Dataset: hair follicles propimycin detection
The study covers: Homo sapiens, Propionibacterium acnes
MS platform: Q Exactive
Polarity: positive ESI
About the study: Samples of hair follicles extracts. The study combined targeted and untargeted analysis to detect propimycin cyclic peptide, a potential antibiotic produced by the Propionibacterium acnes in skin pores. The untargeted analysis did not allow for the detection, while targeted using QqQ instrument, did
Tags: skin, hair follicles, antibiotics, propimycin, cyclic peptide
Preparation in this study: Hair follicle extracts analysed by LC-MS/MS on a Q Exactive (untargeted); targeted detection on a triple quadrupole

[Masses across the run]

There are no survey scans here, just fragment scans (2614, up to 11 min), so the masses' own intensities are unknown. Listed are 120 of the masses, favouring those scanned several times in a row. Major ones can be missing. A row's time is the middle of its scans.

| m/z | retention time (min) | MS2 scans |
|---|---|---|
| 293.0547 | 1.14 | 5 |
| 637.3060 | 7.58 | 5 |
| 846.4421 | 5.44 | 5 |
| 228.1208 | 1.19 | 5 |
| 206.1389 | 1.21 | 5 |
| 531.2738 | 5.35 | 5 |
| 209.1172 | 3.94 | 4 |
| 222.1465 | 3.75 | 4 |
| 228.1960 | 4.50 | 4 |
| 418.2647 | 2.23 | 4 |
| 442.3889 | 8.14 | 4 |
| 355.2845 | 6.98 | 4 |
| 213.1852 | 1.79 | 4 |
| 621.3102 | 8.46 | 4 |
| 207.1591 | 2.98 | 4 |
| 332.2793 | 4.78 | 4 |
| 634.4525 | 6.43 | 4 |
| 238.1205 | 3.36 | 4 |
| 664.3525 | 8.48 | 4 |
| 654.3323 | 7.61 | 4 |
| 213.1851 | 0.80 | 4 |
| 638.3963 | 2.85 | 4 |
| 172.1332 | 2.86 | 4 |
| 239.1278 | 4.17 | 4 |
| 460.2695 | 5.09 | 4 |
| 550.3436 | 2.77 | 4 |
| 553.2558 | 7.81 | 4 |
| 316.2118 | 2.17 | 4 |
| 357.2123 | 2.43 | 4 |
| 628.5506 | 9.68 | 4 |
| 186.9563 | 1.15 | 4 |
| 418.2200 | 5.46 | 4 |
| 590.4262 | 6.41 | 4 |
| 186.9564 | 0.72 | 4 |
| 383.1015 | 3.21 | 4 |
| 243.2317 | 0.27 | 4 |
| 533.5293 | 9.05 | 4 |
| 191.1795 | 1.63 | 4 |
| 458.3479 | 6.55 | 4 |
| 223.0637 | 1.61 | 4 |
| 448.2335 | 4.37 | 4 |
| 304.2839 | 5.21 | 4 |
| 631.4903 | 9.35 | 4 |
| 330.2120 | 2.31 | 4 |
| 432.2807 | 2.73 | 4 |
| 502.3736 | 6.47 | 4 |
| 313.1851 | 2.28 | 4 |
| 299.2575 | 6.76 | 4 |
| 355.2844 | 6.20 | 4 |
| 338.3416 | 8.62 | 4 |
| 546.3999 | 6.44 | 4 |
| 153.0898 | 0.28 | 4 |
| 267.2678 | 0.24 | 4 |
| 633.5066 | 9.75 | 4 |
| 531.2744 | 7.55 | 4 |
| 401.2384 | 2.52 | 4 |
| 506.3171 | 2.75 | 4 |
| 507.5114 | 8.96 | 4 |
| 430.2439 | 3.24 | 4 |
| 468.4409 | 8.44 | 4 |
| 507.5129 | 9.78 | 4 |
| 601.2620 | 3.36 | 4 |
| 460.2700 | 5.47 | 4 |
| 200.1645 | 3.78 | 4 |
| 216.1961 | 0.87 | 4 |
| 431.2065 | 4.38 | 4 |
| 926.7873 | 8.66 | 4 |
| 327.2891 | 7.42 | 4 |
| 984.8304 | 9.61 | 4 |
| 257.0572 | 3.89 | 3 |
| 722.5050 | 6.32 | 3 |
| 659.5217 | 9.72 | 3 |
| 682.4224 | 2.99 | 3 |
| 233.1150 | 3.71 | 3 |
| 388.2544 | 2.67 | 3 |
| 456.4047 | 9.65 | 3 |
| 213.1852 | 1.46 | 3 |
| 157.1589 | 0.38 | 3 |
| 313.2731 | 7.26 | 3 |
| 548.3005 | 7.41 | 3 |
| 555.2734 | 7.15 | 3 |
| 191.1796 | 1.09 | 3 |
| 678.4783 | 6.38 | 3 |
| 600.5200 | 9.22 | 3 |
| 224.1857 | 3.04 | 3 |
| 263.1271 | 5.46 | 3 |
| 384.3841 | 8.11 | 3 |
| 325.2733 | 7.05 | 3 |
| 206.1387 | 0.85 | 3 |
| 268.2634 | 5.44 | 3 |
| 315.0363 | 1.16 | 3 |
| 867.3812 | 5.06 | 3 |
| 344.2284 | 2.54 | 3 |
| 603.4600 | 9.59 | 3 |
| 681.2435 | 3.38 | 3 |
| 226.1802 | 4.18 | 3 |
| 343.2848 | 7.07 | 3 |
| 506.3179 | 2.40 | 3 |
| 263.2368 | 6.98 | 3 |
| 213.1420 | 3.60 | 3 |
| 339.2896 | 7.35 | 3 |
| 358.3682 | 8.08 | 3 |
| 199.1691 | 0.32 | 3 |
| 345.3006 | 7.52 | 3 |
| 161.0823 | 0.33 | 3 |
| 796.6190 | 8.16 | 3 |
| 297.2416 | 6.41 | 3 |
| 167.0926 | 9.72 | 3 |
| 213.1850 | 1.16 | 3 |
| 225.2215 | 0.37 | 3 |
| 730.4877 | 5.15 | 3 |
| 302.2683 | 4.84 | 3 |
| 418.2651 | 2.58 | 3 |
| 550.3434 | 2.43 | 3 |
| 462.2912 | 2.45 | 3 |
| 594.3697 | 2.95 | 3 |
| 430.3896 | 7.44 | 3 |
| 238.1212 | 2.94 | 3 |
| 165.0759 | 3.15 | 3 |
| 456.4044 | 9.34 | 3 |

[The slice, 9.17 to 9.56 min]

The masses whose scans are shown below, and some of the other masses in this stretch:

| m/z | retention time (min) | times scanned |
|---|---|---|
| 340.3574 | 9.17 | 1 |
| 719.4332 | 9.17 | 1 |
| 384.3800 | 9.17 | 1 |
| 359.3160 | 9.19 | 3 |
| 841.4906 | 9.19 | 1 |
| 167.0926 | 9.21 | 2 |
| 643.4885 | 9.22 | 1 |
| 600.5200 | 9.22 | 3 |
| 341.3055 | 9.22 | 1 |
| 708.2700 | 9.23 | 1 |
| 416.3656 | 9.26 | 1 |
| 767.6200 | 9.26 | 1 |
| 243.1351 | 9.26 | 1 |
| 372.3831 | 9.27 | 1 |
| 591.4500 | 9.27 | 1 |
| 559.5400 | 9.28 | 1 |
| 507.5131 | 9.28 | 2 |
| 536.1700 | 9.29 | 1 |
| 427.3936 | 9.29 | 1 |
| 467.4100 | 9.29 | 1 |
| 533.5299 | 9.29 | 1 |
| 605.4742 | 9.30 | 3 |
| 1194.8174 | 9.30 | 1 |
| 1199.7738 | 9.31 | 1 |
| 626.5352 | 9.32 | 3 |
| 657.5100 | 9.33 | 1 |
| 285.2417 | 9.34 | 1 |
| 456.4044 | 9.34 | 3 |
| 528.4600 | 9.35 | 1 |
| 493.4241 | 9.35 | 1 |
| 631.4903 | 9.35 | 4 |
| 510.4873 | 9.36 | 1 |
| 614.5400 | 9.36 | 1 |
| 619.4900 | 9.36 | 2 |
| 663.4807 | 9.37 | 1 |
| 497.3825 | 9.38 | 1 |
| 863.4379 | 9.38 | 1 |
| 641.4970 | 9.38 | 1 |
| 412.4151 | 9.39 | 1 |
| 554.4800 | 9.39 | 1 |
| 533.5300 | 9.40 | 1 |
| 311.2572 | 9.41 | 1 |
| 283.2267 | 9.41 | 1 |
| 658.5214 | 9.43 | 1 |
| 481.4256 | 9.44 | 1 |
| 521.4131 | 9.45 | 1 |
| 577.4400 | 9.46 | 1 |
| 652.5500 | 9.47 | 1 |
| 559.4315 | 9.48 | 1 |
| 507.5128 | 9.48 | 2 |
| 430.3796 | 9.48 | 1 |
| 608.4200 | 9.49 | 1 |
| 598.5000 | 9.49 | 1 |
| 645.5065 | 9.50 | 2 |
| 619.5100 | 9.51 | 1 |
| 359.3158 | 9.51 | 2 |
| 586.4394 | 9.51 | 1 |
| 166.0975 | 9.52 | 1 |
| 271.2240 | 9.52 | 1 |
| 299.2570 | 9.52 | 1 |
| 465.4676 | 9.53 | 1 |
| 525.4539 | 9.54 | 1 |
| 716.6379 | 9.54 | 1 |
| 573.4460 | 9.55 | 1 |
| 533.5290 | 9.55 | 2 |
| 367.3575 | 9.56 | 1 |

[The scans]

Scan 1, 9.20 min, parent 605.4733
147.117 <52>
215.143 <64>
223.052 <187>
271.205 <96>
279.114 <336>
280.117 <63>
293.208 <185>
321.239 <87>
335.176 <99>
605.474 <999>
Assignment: Tentative composition C35H66NaO6+. A better scan would help confirm this.

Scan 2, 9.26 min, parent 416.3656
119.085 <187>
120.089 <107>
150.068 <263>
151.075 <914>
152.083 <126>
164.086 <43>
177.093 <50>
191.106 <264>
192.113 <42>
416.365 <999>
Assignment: Low-mass fragments fit 119.085 C9H11+. Ranked ion formulas (unconfirmed): C24H51NO2P+, score 0.10.

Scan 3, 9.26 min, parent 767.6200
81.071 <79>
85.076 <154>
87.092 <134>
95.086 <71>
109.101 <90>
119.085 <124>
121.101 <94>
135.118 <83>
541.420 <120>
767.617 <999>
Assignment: Low-mass fragments fit 119.085 C9H11+, 109.101 C8H13+, 87.092 C4H11N2+, 85.076 C4H9N2+, 81.071 C6H9+.

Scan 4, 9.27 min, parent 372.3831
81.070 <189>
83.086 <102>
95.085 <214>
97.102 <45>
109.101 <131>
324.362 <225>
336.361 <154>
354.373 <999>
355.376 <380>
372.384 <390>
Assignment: Ion C23H50NO2+, likely [M+H]+ of C23H49NO2; structure open. Estimated probability 0.98.
Peak formulas, by exact mass:
372.384 C23H50NO2+ precursor
354.373 C23H48NO+ loss of H2O
336.361 C23H46N+ loss of 2 H2O
324.362 C22H46N+ loss of CH4O2
109.101 C8H13+
97.102 C7H13+
95.085 C7H11+
83.086 C6H11+
81.070 C6H9+

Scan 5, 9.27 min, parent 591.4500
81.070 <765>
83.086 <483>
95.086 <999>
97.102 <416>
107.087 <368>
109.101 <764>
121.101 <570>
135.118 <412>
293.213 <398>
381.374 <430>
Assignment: Low-mass fragments fit 109.101 C8H13+, 95.086 C7H11+, 83.086 C6H11+, 81.070 C6H9+.

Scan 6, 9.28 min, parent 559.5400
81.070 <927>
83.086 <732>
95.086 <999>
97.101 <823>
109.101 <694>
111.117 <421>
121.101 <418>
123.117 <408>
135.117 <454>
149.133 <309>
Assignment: Tentative composition C33H71N2O4+. Another ion of the same compound would help confirm this. Estimated probability 0.69.
Peak formulas, by exact mass:
149.133 C11H17+
135.117 C10H15+
111.117 C8H15+
109.101 C8H13+
97.101 C7H13+
95.086 C7H11+
83.086 C6H11+
81.070 C6H9+

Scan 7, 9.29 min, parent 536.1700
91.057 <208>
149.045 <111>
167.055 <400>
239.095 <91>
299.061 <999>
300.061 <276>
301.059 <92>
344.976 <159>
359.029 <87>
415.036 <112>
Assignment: Likely siloxane background ion. Estimated probability 0.95.

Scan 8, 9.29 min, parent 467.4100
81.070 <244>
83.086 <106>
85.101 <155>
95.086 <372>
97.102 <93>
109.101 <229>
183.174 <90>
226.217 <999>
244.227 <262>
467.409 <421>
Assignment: Low-mass fragments fit 109.101 C8H13+, 95.086 C7H11+, 85.101 C6H13+, 83.086 C6H11+, 81.070 C6H9+.

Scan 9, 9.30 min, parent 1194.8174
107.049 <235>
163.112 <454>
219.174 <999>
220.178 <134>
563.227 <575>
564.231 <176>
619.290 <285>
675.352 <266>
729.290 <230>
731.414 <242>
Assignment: [M+NH4]+ of C73H108O12, probably Antioxidant 1010, CC(C)(C)c1cc(CCC(=O)OCC(COC(=O)CCc2cc(C(C)(C)C)c(O)c(C(C)(C)C)c2)(COC(=O)CCc2cc(C(C)(C)C)c(O)c(C(C)(C)C)c2)COC(=O)CCc2cc(C(C)(C)C)c(O)c(C(C)(C)C)c2)cc(C(C)(C)C)c1O. Estimated probability 0.84.
Peak formulas, by exact mass:
731.414 C44H59O9+
729.290 C41H45O12+
675.352 C40H51O9+
219.174 C15H23O+ from *Cc1cc(C(C)(C)C)c(O)c(C(C)(C)C)c1
163.112 C11H15O+
107.049 C7H7O+ hydroxybenzyl
Possible structures for C73H108O12 [M+NH4]+ (probability):
Antioxidant 1010, CC(C)(C)c1cc(CCC(=O)OCC(COC(=O)CCc2cc(C(C)(C)C)c(O)c(C(C)(C)C)c2)(COC(=O)CCc2cc(C(C)(C)C)c(O)c(C(C)(C)C)c2)COC(=O)CCc2cc(C(C)(C)C)c(O)c(C(C)(C)C)c2)cc(C(C)(C)C)c1O (84%)
something else (16%)

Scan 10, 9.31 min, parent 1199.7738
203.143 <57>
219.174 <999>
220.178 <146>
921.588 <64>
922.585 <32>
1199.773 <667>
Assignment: Comes out with scan 9, and the two masses fit one molecule, C73H108O12, as [M+NH4]+ there and [M+Na]+ here. C73H108O12, seen as [M+Na]+; assigned to Antioxidant 1010, CC(C)(C)c1cc(CCC(=O)OCC(COC(=O)CCc2cc(C(C)(C)C)c(O)c(C(C)(C)C)c2)(COC(=O)CCc2cc(C(C)(C)C)c(O)c(C(C)(C)C)c2)COC(=O)CCc2cc(C(C)(C)C)c(O)c(C(C)(C)C)c2)cc(C(C)(C)C)c1O. Estimated probability 0.96.
Peak formulas, by exact mass:
1199.773 C73H108NaO12+ precursor
219.174 C15H23O+ from *Cc1cc(C(C)(C)C)c(O)c(C(C)(C)C)c1
203.143 C14H19O+
Possible structures for C73H108O12 [M+Na]+ (probability):
Antioxidant 1010, CC(C)(C)c1cc(CCC(=O)OCC(COC(=O)CCc2cc(C(C)(C)C)c(O)c(C(C)(C)C)c2)(COC(=O)CCc2cc(C(C)(C)C)c(O)c(C(C)(C)C)c2)COC(=O)CCc2cc(C(C)(C)C)c(O)c(C(C)(C)C)c2)cc(C(C)(C)C)c1O (96%)
something else (4%)

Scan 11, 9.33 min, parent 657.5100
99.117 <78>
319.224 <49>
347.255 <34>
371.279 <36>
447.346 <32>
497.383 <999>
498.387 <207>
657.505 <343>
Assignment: Tentative composition C39H70NaO6+.
Peak formulas, by exact mass:
657.505 C39H70NaO6+ precursor
319.224 C18H32NaO3+
99.117 C7H15+

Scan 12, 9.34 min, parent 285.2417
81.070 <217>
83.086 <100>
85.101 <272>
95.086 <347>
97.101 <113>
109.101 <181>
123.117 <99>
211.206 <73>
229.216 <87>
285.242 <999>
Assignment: Tentatively the lipid MG 14:0 (C17H34O4, [M+H-H2O]+). Estimated probability 0.68.
Peak formulas, by exact mass:
285.242 C17H33O3+ precursor
229.216 C14H29O2+ loss of C3H4O
211.206 C14H27O+ loss of C3H6O2
109.101 C8H13+
97.101 C7H13+
95.086 C7H11+
85.101 C6H13+
83.086 C6H11+
81.070 C6H9+

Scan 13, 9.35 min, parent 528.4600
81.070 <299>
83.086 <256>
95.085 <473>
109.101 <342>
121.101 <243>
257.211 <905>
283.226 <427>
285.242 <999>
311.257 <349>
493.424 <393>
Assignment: Fragments are those of a diacylglycerol. Mass fits DG 28:1, C31H58O5, as [M+NH4]+. Sum composition; the individual chains are not resolved.
Peak formulas, by exact mass:
493.424 C31H57O4+ loss of H2O + NH3
311.257 C19H35O3+
285.242 C17H33O3+
283.226 C17H31O3+
257.211 C15H29O3+
109.101 C8H13+
95.085 C7H11+
83.086 C6H11+
81.070 C6H9+

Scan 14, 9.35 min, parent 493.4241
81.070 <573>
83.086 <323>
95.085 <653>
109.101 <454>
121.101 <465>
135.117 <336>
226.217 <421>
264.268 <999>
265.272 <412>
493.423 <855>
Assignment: Comes out with scan 13, and together they fit one molecule, C31H58O5, as [M+NH4]+ there and [M+H-H2O]+ here. So this ion is probably C31H57O4+.
Peak formulas, by exact mass:
493.423 C31H57O4+ precursor
135.117 C10H15+
109.101 C8H13+
95.085 C7H11+
83.086 C6H11+
81.070 C6H9+

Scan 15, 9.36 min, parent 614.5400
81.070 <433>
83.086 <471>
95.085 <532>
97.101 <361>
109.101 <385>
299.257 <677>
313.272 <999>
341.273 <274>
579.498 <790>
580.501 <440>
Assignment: Low-mass fragments fit 109.101 C8H13+, 97.101 C7H13+, 95.085 C7H11+, 83.086 C6H11+, 81.070 C6H9+.

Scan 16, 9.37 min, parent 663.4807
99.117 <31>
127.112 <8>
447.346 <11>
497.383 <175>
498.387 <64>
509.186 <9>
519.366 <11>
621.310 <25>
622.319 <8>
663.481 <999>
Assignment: Ion C37H68NaO8+, likely [M+Na]+ of C37H68O8; structure open. Estimated probability 0.73.
Peak formulas, by exact mass:
663.481 C37H68NaO8+ precursor
519.366 C29H52NaO6+
127.112 C8H15O+
99.117 C7H15+
Possible structures for C37H68O8 [M+Na]+ (probability):
CCCCC(CC)C(=O)OCC(COC(=O)C(CC)CCCC)(COC(=O)C(CC)CCCC)COC(=O)C(CC)CCCC (27%)
[3-octanoyloxy-2,2-bis(octanoyloxymethyl)propyl] octanoate, CCCCCCCC(=O)OCC(COC(=O)CCCCCCC)(COC(=O)CCCCCCC)COC(=O)CCCCCCC (17%)
CC(C)C(C(=O)OCC(COC(=O)C(C(C)C)C(C)C)(COC(=O)C(C(C)C)C(C)C)COC(=O)C(C(C)C)C(C)C)C(C)C (6%)
CC(C)CCCCC(=O)OCC(COC(=O)CCCCC(C)C)(COC(=O)CCCCC(C)C)COC(=O)CCCCC(C)C (4%)
CCCC(CCC)C(=O)OCC(COC(=O)C(CCC)CCC)(COC(=O)C(CCC)CCC)COC(=O)C(CCC)CCC (4%)
something else (42%)

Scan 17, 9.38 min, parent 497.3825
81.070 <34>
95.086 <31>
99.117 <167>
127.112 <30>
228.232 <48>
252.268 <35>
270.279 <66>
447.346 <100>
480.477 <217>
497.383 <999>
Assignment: Low-mass fragments fit 127.112 C8H15O+, 99.117 C7H15+, 81.070 C6H9+.

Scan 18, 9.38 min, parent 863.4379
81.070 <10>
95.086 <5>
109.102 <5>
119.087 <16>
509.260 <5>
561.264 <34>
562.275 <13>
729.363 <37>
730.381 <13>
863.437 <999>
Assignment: Tentative composition C43H68NaO16+. A better scan would help confirm this. Estimated probability 0.77.
Peak formulas, by exact mass:
863.437 C43H68NaO16+ precursor
730.381 C36H58O15+•
509.260 C23H41O12+
109.102 C8H13+
95.086 C7H11+
81.070 C6H9+

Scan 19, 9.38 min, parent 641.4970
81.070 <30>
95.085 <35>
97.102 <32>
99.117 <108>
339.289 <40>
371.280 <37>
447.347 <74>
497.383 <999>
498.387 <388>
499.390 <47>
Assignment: Elutes with scan 16, and together they fit one molecule, C37H68O8, as [M+Na]+ there and [M+H]+ here. The ion is then C37H69O8+.
Peak formulas, by exact mass:
497.383 C29H53O6+
99.117 C7H15+
Possible structures for C37H68O8 [M+H]+ (probability):
CCCCC(CC)C(=O)OCC(COC(=O)C(CC)CCCC)(COC(=O)C(CC)CCCC)COC(=O)C(CC)CCCC (27%)
[3-octanoyloxy-2,2-bis(octanoyloxymethyl)propyl] octanoate, CCCCCCCC(=O)OCC(COC(=O)CCCCCCC)(COC(=O)CCCCCCC)COC(=O)CCCCCCC (12%)
CCCC(CCC)C(=O)OCC(COC(=O)C(CCC)CCC)(COC(=O)C(CCC)CCC)COC(=O)C(CCC)CCC (5%)
something else (56%)

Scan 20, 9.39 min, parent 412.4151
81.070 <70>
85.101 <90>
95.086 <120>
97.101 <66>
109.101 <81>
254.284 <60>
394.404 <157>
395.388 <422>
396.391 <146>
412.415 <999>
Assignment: Ion C26H54NO2+, likely [M+H]+ of C26H53NO2; structure open. A better scan would help confirm this. Estimated probability 0.88.
Peak formulas, by exact mass:
412.415 C26H54NO2+ precursor
395.388 C26H51O2+ loss of NH3
394.404 C26H52NO+ loss of H2O
254.284 C17H36N+
109.101 C8H13+
97.101 C7H13+
95.086 C7H11+
85.101 C6H13+
81.070 C6H9+

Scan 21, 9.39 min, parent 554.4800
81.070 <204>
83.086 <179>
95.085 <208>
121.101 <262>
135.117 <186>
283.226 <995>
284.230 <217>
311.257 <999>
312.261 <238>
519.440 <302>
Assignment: DG 14:1_16:1, C33H60O5, [M+NH4]+; diacylglycerol by its class-specific fragments. Double-bond positions are not determined.
Peak formulas, by exact mass:
519.440 C33H59O4+ loss of H2O + NH3
311.257 C19H35O3+
283.226 C17H31O3+
135.117 C10H15+
95.085 C7H11+
83.086 C6H11+
81.070 C6H9+

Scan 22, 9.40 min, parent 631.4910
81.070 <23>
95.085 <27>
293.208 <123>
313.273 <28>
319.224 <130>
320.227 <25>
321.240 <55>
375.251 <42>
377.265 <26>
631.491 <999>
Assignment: Tentative composition C37H68NaO6+.
Peak formulas, by exact mass:
631.491 C37H68NaO6+ precursor
377.265 C21H38NaO4+
375.251 C21H36NaO4+
321.240 C18H34NaO3+
319.224 C18H32NaO3+
313.273 C19H37O3+
293.208 C16H30NaO3+
95.085 C7H11+
81.070 C6H9+

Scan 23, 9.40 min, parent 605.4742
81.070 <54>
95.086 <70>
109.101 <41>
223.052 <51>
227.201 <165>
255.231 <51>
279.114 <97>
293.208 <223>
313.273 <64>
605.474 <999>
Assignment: Tentative composition C35H66NaO6+.
Peak formulas, by exact mass:
605.474 C35H66NaO6+ precursor
313.273 C19H37O3+
293.208 C16H30NaO3+
255.231 C16H31O2+
227.201 C14H27O2+
109.101 C8H13+
95.086 C7H11+
81.070 C6H9+

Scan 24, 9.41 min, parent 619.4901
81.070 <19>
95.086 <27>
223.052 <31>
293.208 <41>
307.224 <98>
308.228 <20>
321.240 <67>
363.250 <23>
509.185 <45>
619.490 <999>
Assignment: Tentative composition C36H68NaO6+. Estimated probability 0.51.
Peak formulas, by exact mass:
619.490 C36H68NaO6+ precursor
363.250 C20H36NaO4+
321.240 C18H34NaO3+
307.224 C17H32NaO3+
293.208 C16H30NaO3+
95.086 C7H11+
81.070 C6H9+

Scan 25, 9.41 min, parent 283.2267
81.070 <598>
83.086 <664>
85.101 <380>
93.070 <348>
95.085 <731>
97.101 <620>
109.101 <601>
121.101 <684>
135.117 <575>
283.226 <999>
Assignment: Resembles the [M+H-H2O]+ spectrum of MG 18:1 (m/z 339.2894); the precursor differs by -C4H8. Ion formula C17H31O3+. The link is tentative.
Peak formulas, by exact mass:
283.226 C17H31O3+ precursor
135.117 C10H15+
109.101 C8H13+
97.101 C7H13+
95.085 C7H11+
93.070 C7H9+
85.101 C6H13+
83.086 C6H11+
81.070 C6H9+

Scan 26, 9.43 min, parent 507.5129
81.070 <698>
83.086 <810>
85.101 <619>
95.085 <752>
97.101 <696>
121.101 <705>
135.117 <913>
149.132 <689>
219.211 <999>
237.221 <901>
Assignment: Ion C34H67O2+, likely [M+H]+ of C34H66O2; structure open. Estimated probability 0.74.
Peak formulas, by exact mass:
237.221 C16H29O+
219.211 C16H27+
149.132 C11H17+
135.117 C10H15+
97.101 C7H13+
95.085 C7H11+
85.101 C6H13+
83.086 C6H11+
81.070 C6H9+
Possible structures for C34H66O2 [M+H]+ (probability):
CCCCCCCCC=CCCCCCC(=O)OCCCCCCCCCCCCCCCCCC (in silico) (13%)
something else (87%)

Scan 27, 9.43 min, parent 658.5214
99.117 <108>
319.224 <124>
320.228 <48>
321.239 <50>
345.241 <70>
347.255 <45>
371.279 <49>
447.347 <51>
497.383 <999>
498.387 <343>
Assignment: Tentatively CCCCC(CC)C(=O)OCC(COC(=O)C(CC)CCCC)(COC(=O)C(CC)CCCC)COC(=O)C(CC)CCCC or a related isomer (C37H68O8, [M+NH4]+). Estimated probability 0.50. Likely class: Carboxylic acids and derivatives.
Peak formulas, by exact mass:
497.383 C29H53O6+
371.279 C21H39O5+
345.241 C22H33O3+
99.117 C7H15+
Possible structures for C37H68O8 [M+NH4]+ (probability):
CCCCC(CC)C(=O)OCC(COC(=O)C(CC)CCCC)(COC(=O)C(CC)CCCC)COC(=O)C(CC)CCCC (42%)
[3-octanoyloxy-2,2-bis(octanoyloxymethyl)propyl] octanoate, CCCCCCCC(=O)OCC(COC(=O)CCCCCCC)(COC(=O)CCCCCCC)COC(=O)CCCCCCC (10%)
CCCC(CCC)C(=O)OCC(COC(=O)C(CCC)CCC)(COC(=O)C(CCC)CCC)COC(=O)C(CCC)CCC (6%)
CC(C)C(C(=O)OCC(COC(=O)C(C(C)C)C(C)C)(COC(=O)C(C(C)C)C(C)C)COC(=O)C(C(C)C)C(C)C)C(C)C (4%)
something else (38%)

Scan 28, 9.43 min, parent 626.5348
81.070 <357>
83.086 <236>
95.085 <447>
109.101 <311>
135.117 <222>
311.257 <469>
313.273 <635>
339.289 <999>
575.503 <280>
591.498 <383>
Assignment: Tentative composition C37H72NO6+.
Peak formulas, by exact mass:
591.498 C37H67O5+ loss of H2O + NH3
339.289 C21H39O3+
313.273 C19H37O3+
311.257 C19H35O3+
135.117 C10H15+
109.101 C8H13+
95.085 C7H11+
83.086 C6H11+
81.070 C6H9+

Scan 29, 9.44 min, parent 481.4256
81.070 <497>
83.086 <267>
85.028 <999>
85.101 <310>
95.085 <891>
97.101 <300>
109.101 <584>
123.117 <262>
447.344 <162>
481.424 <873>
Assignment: Tentative composition C30H57O4+.
Peak formulas, by exact mass:
481.424 C30H57O4+ precursor
109.101 C8H13+
97.101 C7H13+
95.085 C7H11+
85.101 C6H13+
85.028 C4H5O2+
83.086 C6H11+
81.070 C6H9+

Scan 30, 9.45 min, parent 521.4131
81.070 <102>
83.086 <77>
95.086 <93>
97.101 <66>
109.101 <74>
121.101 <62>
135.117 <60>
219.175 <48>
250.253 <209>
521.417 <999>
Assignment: Low-mass fragments fit 135.117 C10H15+, 109.101 C8H13+, 97.101 C7H13+, 95.086 C7H11+, 83.086 C6H11+, 81.070 C6H9+. Ranked ion formulas (unconfirmed): C31H57N2O2S+, score 0.45.

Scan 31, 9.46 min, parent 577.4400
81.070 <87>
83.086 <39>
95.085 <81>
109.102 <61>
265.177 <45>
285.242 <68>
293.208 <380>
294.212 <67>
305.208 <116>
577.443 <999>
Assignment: Low-mass fragments fit 95.085 C7H11+, 83.086 C6H11+, 81.070 C6H9+.

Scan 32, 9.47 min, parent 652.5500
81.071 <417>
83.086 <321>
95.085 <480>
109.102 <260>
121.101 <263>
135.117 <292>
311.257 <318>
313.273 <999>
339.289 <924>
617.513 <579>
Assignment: Tentative composition C39H74NO6+. Another ion of the same compound would help confirm this. Estimated probability 0.66.
Peak formulas, by exact mass:
617.513 C39H69O5+ loss of H2O + NH3
339.289 C21H39O3+
313.273 C19H37O3+
311.257 C19H35O3+
135.117 C10H15+
95.085 C7H11+
83.086 C6H11+
81.071 C6H9+

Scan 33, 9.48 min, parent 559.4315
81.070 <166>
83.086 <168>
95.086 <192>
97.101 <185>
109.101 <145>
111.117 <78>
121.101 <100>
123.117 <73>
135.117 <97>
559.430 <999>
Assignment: Ion C33H60NaO5+, likely [M+Na]+ of C33H60O5; structure open. Estimated probability 0.87. Likely class: Glycerolipids.
Peak formulas, by exact mass:
559.430 C33H60NaO5+ precursor
135.117 C10H15+
111.117 C8H15+
109.101 C8H13+
97.101 C7H13+
95.086 C7H11+
83.086 C6H11+
81.070 C6H9+

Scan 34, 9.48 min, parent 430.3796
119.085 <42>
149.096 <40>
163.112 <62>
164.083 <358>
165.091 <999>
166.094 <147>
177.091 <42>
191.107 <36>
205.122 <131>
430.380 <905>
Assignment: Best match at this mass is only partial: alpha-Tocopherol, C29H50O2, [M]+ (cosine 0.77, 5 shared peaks).

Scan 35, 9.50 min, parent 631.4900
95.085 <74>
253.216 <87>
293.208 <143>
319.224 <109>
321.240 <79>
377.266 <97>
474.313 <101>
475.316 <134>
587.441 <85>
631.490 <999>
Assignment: Tentative composition C37H68NaO6+. Estimated probability 0.70.
Peak formulas, by exact mass:
631.490 C37H68NaO6+ precursor
377.266 C21H38NaO4+
321.240 C18H34NaO3+
319.224 C18H32NaO3+
293.208 C16H30NaO3+
253.216 C16H29O2+
95.085 C7H11+

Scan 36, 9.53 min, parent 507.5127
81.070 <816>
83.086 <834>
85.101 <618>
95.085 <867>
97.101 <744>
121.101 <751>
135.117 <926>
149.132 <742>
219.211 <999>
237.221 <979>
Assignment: Ion C34H67O2+, likely [M+H]+ of C34H66O2; structure open. Estimated probability 0.74.
Peak formulas, by exact mass:
237.221 C16H29O+
219.211 C16H27+
149.132 C11H17+
135.117 C10H15+
97.101 C7H13+
95.085 C7H11+
85.101 C6H13+
83.086 C6H11+
81.070 C6H9+
Possible structures for C34H66O2 [M+H]+ (probability):
CCCCCCCCC=CCCCCCC(=O)OCCCCCCCCCCCCCCCCCC (in silico) (13%)
something else (87%)

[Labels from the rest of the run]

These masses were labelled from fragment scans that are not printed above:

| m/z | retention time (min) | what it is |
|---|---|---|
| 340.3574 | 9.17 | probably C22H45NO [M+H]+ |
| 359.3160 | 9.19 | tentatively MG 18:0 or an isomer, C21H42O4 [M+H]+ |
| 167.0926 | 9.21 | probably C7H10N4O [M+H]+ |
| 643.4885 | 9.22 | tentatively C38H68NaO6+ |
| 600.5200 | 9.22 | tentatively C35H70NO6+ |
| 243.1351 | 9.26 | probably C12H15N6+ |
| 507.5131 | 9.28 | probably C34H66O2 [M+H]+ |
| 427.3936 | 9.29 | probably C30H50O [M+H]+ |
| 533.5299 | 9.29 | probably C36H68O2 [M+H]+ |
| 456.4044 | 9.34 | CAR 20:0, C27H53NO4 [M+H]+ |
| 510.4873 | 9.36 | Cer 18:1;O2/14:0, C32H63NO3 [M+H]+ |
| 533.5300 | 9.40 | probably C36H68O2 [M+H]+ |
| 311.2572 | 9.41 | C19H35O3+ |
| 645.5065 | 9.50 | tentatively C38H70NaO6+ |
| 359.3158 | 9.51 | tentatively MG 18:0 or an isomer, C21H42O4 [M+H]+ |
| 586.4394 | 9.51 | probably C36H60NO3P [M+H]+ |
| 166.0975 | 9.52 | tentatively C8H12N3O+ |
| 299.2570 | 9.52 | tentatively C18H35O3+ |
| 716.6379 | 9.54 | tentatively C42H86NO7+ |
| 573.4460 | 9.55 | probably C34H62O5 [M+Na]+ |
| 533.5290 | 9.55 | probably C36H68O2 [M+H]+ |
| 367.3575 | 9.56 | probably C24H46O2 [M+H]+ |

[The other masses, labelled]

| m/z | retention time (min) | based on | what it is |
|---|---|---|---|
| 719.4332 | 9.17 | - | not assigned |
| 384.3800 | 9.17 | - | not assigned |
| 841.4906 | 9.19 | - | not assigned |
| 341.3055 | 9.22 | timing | probably [M+H-H2O]+ of the molecule that gives 359.3160 (tentatively MG 18:0 or an isomer) |
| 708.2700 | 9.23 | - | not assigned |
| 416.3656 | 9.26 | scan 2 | not assigned |
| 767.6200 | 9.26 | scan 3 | not assigned |
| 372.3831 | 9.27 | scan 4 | probably C23H49NO2 [M+H]+ |
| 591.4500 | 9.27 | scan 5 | not assigned |
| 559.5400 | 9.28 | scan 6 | tentatively C33H71N2O4+ |
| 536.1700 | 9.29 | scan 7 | probably a siloxane background ion |
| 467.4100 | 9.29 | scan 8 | not assigned |
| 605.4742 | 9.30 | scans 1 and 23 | tentatively C35H66NaO6+ |
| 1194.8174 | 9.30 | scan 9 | likely Antioxidant 1010, C73H108O12 [M+NH4]+, usually a lab contaminant |
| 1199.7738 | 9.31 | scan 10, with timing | probably [M+Na]+ of the molecule that gives 1194.8174 (likely Antioxidant 1010), usually a lab contaminant |
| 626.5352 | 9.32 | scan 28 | tentatively C37H72NO6+ |
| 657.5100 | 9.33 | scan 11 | tentatively C39H70NaO6+ |
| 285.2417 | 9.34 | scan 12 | tentatively MG 14:0, C17H34O4 [M+H-H2O]+ |
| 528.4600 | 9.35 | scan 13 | DG 28:1, C31H58O5 [M+NH4]+ |
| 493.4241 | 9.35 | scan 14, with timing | probably [M+H-H2O]+ of the molecule that gives 528.4600 (DG 28:1) |
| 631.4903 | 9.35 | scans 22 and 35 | tentatively C37H68NaO6+ |
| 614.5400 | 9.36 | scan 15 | not assigned |
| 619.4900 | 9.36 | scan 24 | tentatively C36H68NaO6+ |
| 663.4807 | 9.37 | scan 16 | probably C37H68O8 [M+Na]+ |
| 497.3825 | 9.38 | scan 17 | not assigned |
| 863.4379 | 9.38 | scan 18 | tentatively C43H68NaO16+ |
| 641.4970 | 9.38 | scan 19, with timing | probably [M+H]+ of the molecule that gives 658.5214 (C37H68O8), usually a lab contaminant |
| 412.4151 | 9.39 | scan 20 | probably C26H53NO2 [M+H]+ |
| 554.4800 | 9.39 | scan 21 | DG 14:1_16:1, C33H60O5 [M+NH4]+ |
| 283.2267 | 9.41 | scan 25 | C17H31O3+ |
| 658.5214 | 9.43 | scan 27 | tentatively CCCCC(CC)C(=O)OCC(COC(=O)C(CC)CCCC)(COC(=O)C(CC)CCCC)COC(=O)C(CC)CCCC or an isomer, C37H68O8 [M+NH4]+, usually a lab contaminant |
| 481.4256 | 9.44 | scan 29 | tentatively C30H57O4+ |
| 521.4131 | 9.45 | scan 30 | not assigned |
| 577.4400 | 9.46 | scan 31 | not assigned |
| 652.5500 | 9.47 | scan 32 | tentatively C39H74NO6+ |
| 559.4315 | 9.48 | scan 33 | probably C33H60O5 [M+Na]+ |
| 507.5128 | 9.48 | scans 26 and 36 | probably C34H66O2 [M+H]+ |
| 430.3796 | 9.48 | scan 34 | not assigned |
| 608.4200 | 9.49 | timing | probably [M+Na]+ of the molecule that gives 586.4394 (C36H60NO3P) |
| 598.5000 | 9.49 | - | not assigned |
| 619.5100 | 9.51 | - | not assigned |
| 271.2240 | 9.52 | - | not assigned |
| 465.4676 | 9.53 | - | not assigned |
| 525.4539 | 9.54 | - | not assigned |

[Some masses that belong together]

- At 9.19 min, 2 masses probably come from one molecule, tentatively MG 18:0 or an isomer (C21H42O4): 359.3160 [M+H]+ and 341.3055 [M+H-H2O]+.
- At 9.30 min, 2 masses probably come from one molecule, likely Antioxidant 1010 (C73H108O12), usually a lab contaminant: 1194.8174 [M+NH4]+ and 1199.7738 [M+Na]+.
- At 9.35 min, 2 masses probably come from one molecule, DG 28:1 (C31H58O5): 528.4600 [M+NH4]+ and 493.4241 [M+H-H2O]+.
- At 9.43 min, 2 masses probably come from one molecule, tentatively CCCCC(CC)C(=O)OCC(COC(=O)C(CC)CCCC)(COC(=O)C(CC)CCCC)COC(=O)C(CC)CCCC or an isomer (C37H68O8), usually a lab contaminant: 658.5214 [M+NH4]+ and 641.4970 [M+H]+.
- At 9.51 min, 2 masses probably come from one molecule, C36H60NO3P: 586.4394 [M+H]+ and 608.4200 [M+Na]+.